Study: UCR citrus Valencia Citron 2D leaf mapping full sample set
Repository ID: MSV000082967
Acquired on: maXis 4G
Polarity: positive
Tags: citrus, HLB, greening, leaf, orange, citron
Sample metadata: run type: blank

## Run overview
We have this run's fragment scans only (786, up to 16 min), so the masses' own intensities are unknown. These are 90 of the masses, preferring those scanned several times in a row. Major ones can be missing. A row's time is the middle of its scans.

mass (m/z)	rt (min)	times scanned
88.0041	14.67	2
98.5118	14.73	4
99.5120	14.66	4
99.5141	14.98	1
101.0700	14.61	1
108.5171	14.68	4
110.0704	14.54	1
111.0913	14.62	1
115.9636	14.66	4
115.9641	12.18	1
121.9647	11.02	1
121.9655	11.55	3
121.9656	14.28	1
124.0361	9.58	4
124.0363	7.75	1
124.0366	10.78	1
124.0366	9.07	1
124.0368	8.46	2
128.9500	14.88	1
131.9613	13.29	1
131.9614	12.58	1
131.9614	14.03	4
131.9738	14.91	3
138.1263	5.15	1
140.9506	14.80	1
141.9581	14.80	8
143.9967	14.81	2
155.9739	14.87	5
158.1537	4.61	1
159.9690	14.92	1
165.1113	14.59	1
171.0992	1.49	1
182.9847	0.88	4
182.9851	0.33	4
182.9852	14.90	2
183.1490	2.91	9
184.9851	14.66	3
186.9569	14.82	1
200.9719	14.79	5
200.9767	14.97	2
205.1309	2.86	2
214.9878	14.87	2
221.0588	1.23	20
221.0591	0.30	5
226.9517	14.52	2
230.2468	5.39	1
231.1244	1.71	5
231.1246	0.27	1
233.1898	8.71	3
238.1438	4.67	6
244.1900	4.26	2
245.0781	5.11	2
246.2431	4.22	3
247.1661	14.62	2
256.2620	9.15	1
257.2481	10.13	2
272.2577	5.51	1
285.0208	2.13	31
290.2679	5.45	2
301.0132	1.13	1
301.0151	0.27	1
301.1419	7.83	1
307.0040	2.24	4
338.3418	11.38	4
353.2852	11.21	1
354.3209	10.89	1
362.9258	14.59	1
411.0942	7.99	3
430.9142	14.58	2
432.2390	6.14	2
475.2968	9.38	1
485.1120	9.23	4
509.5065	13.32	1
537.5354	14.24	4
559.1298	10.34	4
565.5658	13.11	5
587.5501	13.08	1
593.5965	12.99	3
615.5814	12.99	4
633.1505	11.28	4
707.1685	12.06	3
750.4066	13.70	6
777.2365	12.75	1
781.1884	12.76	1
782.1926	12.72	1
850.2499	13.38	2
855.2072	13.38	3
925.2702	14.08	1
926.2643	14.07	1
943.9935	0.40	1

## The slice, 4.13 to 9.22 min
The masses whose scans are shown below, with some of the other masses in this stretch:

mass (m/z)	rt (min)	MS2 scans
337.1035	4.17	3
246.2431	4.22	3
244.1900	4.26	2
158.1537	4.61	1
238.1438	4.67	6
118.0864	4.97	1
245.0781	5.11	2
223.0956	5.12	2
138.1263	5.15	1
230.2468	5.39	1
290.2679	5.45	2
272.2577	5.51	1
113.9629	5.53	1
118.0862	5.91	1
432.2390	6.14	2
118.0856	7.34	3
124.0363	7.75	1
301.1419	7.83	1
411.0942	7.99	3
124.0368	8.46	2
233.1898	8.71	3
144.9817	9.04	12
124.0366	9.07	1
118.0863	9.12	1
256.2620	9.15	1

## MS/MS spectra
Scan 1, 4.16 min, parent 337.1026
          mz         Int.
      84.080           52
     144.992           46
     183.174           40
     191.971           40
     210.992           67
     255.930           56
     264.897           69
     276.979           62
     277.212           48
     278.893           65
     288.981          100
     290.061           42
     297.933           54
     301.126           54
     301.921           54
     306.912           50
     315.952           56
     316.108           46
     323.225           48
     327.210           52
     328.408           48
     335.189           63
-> Losses from the precursor: HCl to 301.126. Formula: undetermined. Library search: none.

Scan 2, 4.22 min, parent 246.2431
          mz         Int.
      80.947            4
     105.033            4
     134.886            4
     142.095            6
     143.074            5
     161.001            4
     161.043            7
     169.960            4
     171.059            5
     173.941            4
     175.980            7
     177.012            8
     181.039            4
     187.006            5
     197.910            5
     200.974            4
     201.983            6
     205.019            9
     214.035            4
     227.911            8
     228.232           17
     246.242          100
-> Ion formula probably C14H32NO2+.

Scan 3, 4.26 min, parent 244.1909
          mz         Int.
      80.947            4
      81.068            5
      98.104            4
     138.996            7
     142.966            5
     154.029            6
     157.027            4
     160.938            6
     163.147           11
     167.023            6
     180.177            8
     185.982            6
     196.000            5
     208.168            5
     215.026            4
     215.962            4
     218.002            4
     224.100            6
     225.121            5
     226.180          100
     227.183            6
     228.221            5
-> Likely formula C13H25NO3 ([M+H]+, ion C13H26NO3+).
Peak formulas, by exact mass: m/z 81.068 C6H9+; m/z 163.147 C12H19+; m/z 208.168 C13H22NO+; m/z 226.180 C13H24NO2+
Chance of each structure for C13H25NO3 [M+H]+: N-Undecanoylglycine, CCCCCCCCCCC(=O)NCC(=O)O 0.15; not listed 0.85

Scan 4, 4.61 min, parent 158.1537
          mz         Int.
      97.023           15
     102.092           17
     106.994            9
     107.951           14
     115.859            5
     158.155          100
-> Likely formula C9H19NO ([M+H]+, ion C9H20NO+).

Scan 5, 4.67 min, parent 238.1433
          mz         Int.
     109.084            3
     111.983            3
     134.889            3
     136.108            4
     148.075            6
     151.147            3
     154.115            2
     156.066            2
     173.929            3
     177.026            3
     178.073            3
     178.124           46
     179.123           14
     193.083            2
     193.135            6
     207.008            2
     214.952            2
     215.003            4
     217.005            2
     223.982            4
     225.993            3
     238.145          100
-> Ion formula probably C13H20NO3+.

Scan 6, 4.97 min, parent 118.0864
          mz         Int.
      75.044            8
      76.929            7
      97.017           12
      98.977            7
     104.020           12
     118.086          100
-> Ion formula C5H12NO2+; adduct and structure open.

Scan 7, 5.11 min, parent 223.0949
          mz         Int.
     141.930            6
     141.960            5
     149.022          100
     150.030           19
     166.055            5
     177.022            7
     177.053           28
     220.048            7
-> Best structure, with high confidence: Diethyl phthalate, CCOC(=O)c1ccccc1C(=O)OCC (C12H14O4, [M+H]+).
Peak formulas, by exact mass: m/z 149.022 C8H5O3+; m/z 177.053 C10H9O3+
Chance of each structure for C12H14O4 [M+H]+: Diethyl phthalate, CCOC(=O)c1ccccc1C(=O)OCC 0.90; not listed 0.10

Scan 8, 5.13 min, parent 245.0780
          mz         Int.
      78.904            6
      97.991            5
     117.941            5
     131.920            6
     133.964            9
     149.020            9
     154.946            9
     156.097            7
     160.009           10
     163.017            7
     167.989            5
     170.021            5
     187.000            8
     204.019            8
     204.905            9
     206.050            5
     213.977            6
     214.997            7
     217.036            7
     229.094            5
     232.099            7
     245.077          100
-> Comes out with scan 7, and the two masses fit one molecule, C12H14O4, as [M+H]+ there and [M+Na]+ here. The ion is then C12H14NaO4+.

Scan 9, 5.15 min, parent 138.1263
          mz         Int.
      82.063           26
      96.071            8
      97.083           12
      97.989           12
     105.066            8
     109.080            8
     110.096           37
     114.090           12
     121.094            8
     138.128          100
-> Losses from the precursor: C4H8 to 82.063. Formula: undetermined. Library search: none.

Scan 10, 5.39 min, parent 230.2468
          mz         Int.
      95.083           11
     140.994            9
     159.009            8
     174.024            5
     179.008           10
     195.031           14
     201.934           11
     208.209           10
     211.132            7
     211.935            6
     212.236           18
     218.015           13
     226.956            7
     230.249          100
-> Ion formula C14H32NO+; adduct and structure open. This scan alone may not settle the call.

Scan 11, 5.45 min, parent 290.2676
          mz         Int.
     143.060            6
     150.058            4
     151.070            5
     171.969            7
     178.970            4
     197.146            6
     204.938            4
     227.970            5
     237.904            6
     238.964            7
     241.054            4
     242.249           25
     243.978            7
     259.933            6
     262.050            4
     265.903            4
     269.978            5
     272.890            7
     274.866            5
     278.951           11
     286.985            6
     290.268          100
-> Ion formula probably C16H36NO3+. This scan alone may not settle the call.

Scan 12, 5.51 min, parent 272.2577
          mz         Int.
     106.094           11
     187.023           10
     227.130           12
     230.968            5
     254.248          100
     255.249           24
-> Ion formula C16H34NO2+; adduct and structure open.
Peak formulas, by exact mass: m/z 254.248 C16H32NO+
Chance of each structure for C16H33NO2 [M+H]+: 3-dehydrohexadecasphinganine, CCCCCCCCCCCCCC(=O)C(N)CO 0.20; not listed 0.80

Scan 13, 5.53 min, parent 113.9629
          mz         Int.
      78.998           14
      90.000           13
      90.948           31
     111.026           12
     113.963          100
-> Likely inorganic or metal-containing ion. This scan alone may not settle the call.

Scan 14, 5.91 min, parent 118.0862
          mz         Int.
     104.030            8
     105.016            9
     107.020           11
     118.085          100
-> Ion formula C5H12NO2+; adduct and structure open.

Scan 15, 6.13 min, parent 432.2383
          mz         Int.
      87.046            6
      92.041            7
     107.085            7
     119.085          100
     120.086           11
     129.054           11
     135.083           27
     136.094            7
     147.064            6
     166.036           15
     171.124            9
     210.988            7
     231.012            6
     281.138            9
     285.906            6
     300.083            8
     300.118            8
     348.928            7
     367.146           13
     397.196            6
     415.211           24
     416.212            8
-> Ion formula C24H34NO6+; adduct and structure open.
Peak formulas, by exact mass: m/z 107.085 C8H11+; m/z 119.085 C9H11+; m/z 129.054 C6H9O3+; m/z 147.064 C6H11O4+; m/z 281.138 C15H21O5+; m/z 415.211 C24H31O6+

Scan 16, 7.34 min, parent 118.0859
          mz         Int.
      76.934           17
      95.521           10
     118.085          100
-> Ion formula probably C5H12NO2+. This scan alone may not settle the call.

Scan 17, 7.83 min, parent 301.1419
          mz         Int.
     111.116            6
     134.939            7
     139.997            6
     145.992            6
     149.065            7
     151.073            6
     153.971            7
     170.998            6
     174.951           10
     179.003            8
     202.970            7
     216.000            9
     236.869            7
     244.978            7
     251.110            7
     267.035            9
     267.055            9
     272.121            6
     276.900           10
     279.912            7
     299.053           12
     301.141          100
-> Ion formula probably C16H22NaO4+. This scan alone may not settle the call.

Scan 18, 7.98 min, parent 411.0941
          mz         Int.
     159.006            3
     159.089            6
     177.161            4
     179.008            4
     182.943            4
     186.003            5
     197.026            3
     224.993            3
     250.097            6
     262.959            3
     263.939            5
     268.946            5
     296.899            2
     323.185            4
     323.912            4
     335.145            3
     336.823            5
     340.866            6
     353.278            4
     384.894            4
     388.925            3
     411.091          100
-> Ion formula probably C22H16N2NaO5+. This scan alone may not settle the call.

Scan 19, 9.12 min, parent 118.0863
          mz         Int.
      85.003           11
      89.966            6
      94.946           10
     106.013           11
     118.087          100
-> Ion formula C5H12NO2+; adduct and structure open.

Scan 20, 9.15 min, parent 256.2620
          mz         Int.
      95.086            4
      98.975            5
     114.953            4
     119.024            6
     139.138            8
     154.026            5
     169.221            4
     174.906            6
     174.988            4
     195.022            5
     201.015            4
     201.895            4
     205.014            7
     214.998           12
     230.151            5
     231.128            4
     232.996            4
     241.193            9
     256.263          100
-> Ion formula probably C16H34NO+. This scan alone may not settle the call.

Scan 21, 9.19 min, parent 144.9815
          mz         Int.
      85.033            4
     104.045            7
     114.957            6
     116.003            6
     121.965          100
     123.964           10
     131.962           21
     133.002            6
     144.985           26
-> Likely inorganic or metal-containing ion.

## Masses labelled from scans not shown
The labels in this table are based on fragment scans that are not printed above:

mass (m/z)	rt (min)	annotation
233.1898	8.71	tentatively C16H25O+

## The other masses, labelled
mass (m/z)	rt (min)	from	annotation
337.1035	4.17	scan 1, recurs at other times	unlabelled (perhaps background, or a peak's tail)
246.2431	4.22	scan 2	tentatively C14H32NO2+
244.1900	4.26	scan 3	probably C13H25NO3 [M+H]+
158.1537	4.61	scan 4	probably C9H19NO [M+H]+
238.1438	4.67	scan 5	tentatively C13H20NO3+
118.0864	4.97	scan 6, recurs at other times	probably C5H12NO2+ (perhaps background, or a peak's tail)
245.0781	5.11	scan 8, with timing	probably [M+Na]+ of the molecule that gives 223.0956 (Diethyl phthalate), usually a lab contaminant
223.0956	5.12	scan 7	Diethyl phthalate, C12H14O4 [M+H]+, usually a lab contaminant
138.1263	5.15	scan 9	unlabelled
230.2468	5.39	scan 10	probably C14H32NO+
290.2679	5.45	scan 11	tentatively C16H36NO3+
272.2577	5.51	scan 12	C16H34NO2+
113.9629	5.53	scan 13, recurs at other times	probably an inorganic or metal-containing ion (perhaps background, or a peak's tail)
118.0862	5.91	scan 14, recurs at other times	probably C5H12NO2+ (perhaps background, or a peak's tail)
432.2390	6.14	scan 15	C24H34NO6+
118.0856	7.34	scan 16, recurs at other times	tentatively C5H12NO2+ (perhaps background, or a peak's tail)
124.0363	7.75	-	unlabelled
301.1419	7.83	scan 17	tentatively C16H22NaO4+
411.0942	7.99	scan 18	tentatively C22H16N2NaO5+
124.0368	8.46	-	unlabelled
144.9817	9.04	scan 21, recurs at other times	probably an inorganic or metal-containing ion (perhaps background, or a peak's tail)
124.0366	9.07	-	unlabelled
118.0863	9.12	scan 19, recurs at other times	probably C5H12NO2+ (perhaps background, or a peak's tail)
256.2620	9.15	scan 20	tentatively C16H34NO+

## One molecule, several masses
- At 5.12 min, 2 masses probably come from one molecule, Diethyl phthalate (C12H14O4), usually a lab contaminant: 223.0956 [M+H]+ and 245.0781 [M+Na]+.